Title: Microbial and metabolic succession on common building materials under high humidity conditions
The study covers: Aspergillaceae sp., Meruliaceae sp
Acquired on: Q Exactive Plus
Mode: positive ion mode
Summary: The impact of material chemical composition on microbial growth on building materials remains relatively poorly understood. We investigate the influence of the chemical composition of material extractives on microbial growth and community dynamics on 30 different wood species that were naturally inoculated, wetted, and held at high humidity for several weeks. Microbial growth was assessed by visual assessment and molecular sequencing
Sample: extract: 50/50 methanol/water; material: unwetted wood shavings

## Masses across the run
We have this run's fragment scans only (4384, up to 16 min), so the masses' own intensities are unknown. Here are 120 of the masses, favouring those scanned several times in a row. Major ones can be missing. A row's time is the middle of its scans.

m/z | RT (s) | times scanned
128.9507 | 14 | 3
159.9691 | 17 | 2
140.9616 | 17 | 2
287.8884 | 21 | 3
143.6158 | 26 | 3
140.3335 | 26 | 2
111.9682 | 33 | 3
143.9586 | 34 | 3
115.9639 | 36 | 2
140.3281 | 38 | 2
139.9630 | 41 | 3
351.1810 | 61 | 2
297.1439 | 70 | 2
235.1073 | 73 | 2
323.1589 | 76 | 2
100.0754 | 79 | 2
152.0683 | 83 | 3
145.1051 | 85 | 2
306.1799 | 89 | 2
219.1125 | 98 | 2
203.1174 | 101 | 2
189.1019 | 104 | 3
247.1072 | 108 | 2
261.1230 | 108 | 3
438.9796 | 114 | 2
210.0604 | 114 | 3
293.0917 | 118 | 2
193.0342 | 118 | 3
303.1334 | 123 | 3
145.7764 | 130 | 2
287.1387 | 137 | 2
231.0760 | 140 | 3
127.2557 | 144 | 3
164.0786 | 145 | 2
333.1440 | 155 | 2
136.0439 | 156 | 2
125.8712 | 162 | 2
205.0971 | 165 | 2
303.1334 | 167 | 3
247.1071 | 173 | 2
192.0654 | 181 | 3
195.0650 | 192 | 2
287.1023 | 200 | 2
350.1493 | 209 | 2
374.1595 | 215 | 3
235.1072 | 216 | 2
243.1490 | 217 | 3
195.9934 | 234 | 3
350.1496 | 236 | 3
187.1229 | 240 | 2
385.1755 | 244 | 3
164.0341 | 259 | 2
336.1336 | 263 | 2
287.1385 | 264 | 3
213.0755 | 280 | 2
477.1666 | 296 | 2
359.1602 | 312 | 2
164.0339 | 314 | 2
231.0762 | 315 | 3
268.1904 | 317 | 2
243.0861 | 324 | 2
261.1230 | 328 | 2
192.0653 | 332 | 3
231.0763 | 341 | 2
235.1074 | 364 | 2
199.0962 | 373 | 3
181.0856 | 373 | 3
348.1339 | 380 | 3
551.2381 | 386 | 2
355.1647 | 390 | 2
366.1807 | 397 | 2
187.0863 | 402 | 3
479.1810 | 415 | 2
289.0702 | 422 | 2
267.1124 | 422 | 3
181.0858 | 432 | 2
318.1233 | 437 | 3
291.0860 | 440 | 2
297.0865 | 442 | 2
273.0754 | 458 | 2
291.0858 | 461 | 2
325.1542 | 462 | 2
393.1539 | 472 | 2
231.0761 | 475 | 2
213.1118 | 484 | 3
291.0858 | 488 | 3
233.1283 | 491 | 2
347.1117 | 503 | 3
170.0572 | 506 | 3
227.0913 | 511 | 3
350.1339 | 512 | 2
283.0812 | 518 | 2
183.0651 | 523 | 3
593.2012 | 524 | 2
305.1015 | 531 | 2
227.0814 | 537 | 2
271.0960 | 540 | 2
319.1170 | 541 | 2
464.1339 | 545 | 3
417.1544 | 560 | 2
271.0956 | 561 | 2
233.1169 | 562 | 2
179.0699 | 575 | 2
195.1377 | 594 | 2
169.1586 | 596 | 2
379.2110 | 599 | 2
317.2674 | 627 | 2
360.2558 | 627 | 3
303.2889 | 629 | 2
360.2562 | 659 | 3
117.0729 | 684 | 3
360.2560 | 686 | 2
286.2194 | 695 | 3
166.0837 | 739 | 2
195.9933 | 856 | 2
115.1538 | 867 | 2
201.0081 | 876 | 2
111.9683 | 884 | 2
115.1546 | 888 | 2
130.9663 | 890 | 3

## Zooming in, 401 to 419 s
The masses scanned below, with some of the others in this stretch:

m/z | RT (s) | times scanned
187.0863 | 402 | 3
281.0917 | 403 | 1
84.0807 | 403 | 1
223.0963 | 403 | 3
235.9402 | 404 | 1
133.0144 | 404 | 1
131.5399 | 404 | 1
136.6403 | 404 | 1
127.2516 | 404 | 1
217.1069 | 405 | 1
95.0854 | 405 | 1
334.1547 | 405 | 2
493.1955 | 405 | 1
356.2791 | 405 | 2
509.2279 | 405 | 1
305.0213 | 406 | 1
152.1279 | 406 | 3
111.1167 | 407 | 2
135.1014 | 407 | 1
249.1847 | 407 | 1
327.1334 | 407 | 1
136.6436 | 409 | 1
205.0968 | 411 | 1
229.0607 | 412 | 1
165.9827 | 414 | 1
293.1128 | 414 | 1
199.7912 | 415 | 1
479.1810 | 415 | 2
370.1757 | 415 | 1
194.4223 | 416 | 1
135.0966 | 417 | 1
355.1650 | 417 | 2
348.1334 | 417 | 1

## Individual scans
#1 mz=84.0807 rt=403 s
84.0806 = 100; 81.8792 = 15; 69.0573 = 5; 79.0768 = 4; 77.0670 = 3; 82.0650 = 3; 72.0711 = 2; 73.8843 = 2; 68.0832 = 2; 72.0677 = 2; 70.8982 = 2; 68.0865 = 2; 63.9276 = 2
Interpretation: The ion is C5H10N+.

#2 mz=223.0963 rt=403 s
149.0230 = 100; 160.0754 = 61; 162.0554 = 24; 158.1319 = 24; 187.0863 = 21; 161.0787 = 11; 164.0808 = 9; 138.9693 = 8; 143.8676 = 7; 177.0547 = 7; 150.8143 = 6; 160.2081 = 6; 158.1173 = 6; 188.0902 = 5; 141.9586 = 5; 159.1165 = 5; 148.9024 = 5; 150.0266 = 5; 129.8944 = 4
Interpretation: Likely Diethyl phthalate, CCOC(=O)c1ccccc1C(=O)OCC (C12H14O4, [M+H]+). Some main peaks are unassigned, so the spectrum may be mixed.

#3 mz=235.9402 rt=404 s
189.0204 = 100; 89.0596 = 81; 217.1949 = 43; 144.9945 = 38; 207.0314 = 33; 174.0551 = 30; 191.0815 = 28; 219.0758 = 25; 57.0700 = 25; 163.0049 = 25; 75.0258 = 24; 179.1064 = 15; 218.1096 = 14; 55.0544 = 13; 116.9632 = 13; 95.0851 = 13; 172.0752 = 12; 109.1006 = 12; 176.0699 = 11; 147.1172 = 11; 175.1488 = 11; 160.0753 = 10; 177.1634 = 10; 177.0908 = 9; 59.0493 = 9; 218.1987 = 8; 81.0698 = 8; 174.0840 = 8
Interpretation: No formula scored well. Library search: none.

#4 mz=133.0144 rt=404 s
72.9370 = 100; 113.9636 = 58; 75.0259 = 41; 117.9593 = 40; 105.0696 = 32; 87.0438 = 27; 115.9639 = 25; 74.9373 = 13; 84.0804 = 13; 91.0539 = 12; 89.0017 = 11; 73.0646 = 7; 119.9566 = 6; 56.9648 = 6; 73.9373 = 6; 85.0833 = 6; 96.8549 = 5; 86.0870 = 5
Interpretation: No formula scored well. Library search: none.

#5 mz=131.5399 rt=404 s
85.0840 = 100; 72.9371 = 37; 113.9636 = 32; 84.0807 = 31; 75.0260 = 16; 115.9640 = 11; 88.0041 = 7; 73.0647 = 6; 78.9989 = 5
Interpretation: No formula scored well. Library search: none.

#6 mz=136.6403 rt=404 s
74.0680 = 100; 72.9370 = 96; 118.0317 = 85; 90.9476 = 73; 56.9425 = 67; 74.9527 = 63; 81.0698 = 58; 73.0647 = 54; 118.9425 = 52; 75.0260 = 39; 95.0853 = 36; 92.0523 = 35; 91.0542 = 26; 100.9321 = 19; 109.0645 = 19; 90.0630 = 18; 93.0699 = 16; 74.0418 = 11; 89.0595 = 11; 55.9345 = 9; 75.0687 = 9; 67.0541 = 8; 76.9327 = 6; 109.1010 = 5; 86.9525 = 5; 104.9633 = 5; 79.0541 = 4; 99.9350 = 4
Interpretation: No formula scored well. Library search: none.

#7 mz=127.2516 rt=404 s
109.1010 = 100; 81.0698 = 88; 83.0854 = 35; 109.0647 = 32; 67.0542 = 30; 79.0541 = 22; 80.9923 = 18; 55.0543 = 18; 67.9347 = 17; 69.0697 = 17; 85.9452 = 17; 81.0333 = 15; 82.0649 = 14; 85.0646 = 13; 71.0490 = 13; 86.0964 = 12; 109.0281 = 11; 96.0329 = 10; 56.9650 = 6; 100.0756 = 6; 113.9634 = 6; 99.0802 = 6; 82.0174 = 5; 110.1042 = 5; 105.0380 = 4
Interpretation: No formula scored well. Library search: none.

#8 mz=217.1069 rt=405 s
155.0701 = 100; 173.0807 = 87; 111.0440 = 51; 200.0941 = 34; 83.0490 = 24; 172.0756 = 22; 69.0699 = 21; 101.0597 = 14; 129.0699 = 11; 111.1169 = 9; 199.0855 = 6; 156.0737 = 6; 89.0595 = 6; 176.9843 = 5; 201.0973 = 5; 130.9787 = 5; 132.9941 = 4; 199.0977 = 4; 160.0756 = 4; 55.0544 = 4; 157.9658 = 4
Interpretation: Candidate ion formulas, none certain: C10H17O5+ 0.90. Top candidate: [M+H]+ of C10H16O5. Under C10H17O5+: peaks explained: 173.0807 C8H13O4+, 155.0701 C8H11O3+, 111.1169 C8H15+, 111.0440 C6H7O2+, 101.0597 C5H9O2+, 89.0595 C4H9O2+, 83.0490 C5H7O+, 69.0699 C5H9+, 55.0544 C4H7+. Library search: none.

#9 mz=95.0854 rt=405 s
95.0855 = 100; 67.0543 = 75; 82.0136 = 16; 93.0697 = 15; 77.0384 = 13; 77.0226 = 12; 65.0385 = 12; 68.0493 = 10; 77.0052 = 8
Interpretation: The ion is C7H11+.
Annotated peaks: 95.0855 precursor | 67.0543 C5H7+ (loss of C2H4) | 65.0385 C5H5+ (loss of C2H6)

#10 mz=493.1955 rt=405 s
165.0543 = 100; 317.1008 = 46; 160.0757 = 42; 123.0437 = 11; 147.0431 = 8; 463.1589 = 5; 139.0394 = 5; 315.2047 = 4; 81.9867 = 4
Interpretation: Candidate ion formulas, none certain: C27H29N2O7+ 0.46. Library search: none.

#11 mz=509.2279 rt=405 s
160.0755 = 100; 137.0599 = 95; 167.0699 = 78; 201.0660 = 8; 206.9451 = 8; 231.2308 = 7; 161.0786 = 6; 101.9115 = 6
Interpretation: Candidate ion formulas, none certain: C28H33N2O7+ 0.45. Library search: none.

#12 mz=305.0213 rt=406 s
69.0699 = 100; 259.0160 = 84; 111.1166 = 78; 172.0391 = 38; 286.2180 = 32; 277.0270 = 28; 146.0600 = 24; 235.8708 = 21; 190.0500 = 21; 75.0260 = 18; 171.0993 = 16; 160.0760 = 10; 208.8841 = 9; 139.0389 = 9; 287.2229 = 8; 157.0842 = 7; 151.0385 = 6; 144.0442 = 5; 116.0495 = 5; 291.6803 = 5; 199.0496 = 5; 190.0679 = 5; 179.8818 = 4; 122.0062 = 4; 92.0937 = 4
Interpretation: Losses from the precursor: CO to 277.0270, CH2O2 to 259.0160. By mass alone: 139.0389 C7H7O3+, 116.0495 C8H6N+, 69.0699 C5H9+. No formula scored well. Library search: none.

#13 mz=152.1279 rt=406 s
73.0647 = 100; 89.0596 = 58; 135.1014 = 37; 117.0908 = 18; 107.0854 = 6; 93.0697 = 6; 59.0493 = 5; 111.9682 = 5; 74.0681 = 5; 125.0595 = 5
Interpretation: [M+NH4]+ of C6H14O3; best candidate, uncertain: 2-(2-Ethoxyethoxy)ethanol, CCOCCOCCO.
Ranked candidates for C6H14O3 [M+NH4]+: 2-(2-Ethoxyethoxy)ethanol, CCOCCOCCO, p=0.54 | none of these, p=0.46
Annotated peaks: 135.1014 C6H15O3+ (loss of NH3) | 117.0908 C6H13O2+ (loss of H2O + NH3) | 89.0596 C4H9O2+ | 73.0647 C4H9O+ | 59.0493 C3H7O+

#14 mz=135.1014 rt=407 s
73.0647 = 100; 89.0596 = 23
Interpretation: Likely 2-(2-Ethoxyethoxy)ethanol, CCOCCOCCO (C6H14O3, [M+H]+). Likely class: Organooxygen compounds.
Ranked candidates for C6H14O3 [M+H]+: 2-(2-Ethoxyethoxy)ethanol, CCOCCOCCO, p=0.80 | none of these, p=0.20
Annotated peaks: 89.0596 C4H9O2+ (loss of C2H6O) | 73.0647 C4H9O+ (piece *CCOCC)

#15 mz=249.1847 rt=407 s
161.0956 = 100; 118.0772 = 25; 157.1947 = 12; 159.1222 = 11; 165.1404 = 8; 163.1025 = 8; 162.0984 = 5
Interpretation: C16H25O2+; most likely C16H24O2 as [M+H]+. No structure assigned.
Annotated peaks: 161.0956 C11H13O+ (loss of C5H12O) | 118.0772 C9H10+•

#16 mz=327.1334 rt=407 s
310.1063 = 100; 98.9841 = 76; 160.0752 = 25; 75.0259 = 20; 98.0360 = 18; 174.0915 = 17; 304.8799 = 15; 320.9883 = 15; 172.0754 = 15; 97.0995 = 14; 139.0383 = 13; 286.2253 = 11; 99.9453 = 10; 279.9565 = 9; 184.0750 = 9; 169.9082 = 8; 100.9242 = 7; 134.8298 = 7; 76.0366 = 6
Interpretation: Tentative composition C18H19N2O4+.
Annotated peaks: 310.1063 C18H16NO4+ (loss of NH3) | 184.0750 C12H10NO+ | 174.0915 C11H12NO+ | 172.0754 C11H10NO+ | 160.0752 C10H10NO+ | 139.0383 C7H7O3+

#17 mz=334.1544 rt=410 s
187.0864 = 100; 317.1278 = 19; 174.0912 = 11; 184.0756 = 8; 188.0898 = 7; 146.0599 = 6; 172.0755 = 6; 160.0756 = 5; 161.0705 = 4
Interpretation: [M+H]+ of C20H19N3O2; best candidate, uncertain: Oc1ccc2[nH]cc(CC3NCCc4c3[nH]c3ccc(O)cc43)c2c1.
Ranked candidates for C20H19N3O2 [M+H]+: Oc1ccc2[nH]cc(CC3NCCc4c3[nH]c3ccc(O)cc43)c2c1, p=0.55 | none of these, p=0.45
Annotated peaks: 317.1278 C20H17N2O2+ (loss of NH3) | 187.0864 C11H11N2O+ | 184.0756 C12H10NO+ | 174.0912 C11H12NO+ | 172.0755 C11H10NO+ | 161.0705 C9H9N2O+ | 160.0756 C10H10NO+ | 146.0599 C9H8NO+

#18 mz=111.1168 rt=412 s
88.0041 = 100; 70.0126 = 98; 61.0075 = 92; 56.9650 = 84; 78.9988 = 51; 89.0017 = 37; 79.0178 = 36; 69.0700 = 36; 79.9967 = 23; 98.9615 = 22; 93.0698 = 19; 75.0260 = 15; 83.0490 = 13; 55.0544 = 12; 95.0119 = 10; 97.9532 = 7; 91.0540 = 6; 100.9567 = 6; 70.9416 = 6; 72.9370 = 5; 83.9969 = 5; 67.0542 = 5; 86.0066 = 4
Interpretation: The ion is C8H15+. This scan alone may not settle the call. Some main peaks are unassigned, so the spectrum may be mixed.

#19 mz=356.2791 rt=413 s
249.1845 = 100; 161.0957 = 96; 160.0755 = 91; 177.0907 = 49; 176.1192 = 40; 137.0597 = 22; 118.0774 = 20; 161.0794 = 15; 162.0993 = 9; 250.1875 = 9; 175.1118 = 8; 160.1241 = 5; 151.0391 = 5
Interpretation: Tentative composition C20H38NO4+.
Annotated peaks: 177.0907 C11H13O2+ | 176.1192 C12H16O+• | 175.1118 C12H15O+ | 161.0957 C11H13O+ | 160.0755 C10H10NO+ | 151.0391 C8H7O3+ | 137.0597 C8H9O2+ | 118.0774 C9H10+•

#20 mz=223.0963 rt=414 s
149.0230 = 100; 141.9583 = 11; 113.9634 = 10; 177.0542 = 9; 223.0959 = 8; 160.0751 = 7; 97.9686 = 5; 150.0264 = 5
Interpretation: [M+H]+ of C12H14O4; best candidate, uncertain: Diethyl phthalate, CCOC(=O)c1ccccc1C(=O)OCC. Likely class: Benzene and substituted derivatives.
Ranked candidates for C12H14O4 [M+H]+: Diethyl phthalate, CCOC(=O)c1ccccc1C(=O)OCC, p=0.63 | none of these, p=0.37
Annotated peaks: 223.0959 precursor | 177.0542 C10H9O3+ (loss of C2H6O) | 149.0230 C8H5O3+ (loss of C4H10O)

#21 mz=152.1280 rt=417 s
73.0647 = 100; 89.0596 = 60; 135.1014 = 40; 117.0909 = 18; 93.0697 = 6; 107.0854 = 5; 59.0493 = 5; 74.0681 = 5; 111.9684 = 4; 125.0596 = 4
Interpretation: [M+NH4]+ of C6H14O3; best candidate, uncertain: 2-(2-Ethoxyethoxy)ethanol, CCOCCOCCO.
Ranked candidates for C6H14O3 [M+NH4]+: 2-(2-Ethoxyethoxy)ethanol, CCOCCOCCO, p=0.54 | none of these, p=0.46
Annotated peaks: 135.1014 C6H15O3+ (loss of NH3) | 117.0909 C6H13O2+ (loss of H2O + NH3) | 89.0596 C4H9O2+ | 73.0647 C4H9O+ | 59.0493 C3H7O+

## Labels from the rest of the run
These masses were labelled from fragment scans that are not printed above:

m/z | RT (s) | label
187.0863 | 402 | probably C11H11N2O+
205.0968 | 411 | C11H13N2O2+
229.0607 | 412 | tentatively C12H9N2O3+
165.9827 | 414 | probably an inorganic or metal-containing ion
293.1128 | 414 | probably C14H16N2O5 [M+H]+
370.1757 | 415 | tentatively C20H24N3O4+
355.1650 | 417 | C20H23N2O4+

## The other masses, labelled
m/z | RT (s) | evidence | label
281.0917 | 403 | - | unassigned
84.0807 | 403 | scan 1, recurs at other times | probably C5H10N+ (perhaps background, or a peak's tail)
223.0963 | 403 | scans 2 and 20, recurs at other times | likely Diethyl phthalate, C12H14O4 [M+H]+ (the spectrum may be mixed), usually a lab contaminant (perhaps background, or a peak's tail)
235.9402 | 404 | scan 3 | unassigned
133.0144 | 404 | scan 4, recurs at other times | unassigned (perhaps background, or a peak's tail)
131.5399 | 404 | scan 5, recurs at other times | unassigned (perhaps background, or a peak's tail)
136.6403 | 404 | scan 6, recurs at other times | unassigned (perhaps background, or a peak's tail)
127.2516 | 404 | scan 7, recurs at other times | unassigned (perhaps background, or a peak's tail)
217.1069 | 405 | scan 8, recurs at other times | unassigned (perhaps background, or a peak's tail)
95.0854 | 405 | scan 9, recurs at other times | C7H11+ (perhaps background, or a peak's tail)
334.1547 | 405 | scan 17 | tentatively Oc1ccc2[nH]cc(CC3NCCc4c3[nH]c3ccc(O)cc43)c2c1, C20H19N3O2 [M+H]+
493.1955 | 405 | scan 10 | unassigned
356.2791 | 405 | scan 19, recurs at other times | tentatively C20H38NO4+ (perhaps background, or a peak's tail)
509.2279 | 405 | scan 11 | unassigned
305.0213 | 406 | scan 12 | unassigned
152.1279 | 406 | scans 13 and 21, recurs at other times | tentatively 2-(2-Ethoxyethoxy)ethanol, C6H14O3 [M+NH4]+, usually a lab contaminant (perhaps background, or a peak's tail)
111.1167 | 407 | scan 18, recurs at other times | probably C8H15+ (the spectrum may be mixed) (perhaps background, or a peak's tail)
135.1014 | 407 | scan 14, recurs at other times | likely 2-(2-Ethoxyethoxy)ethanol, C6H14O3 [M+H]+, usually a lab contaminant (perhaps background, or a peak's tail)
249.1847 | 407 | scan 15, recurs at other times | probably C16H24O2 [M+H]+ (perhaps background, or a peak's tail)
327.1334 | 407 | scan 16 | tentatively C18H19N2O4+
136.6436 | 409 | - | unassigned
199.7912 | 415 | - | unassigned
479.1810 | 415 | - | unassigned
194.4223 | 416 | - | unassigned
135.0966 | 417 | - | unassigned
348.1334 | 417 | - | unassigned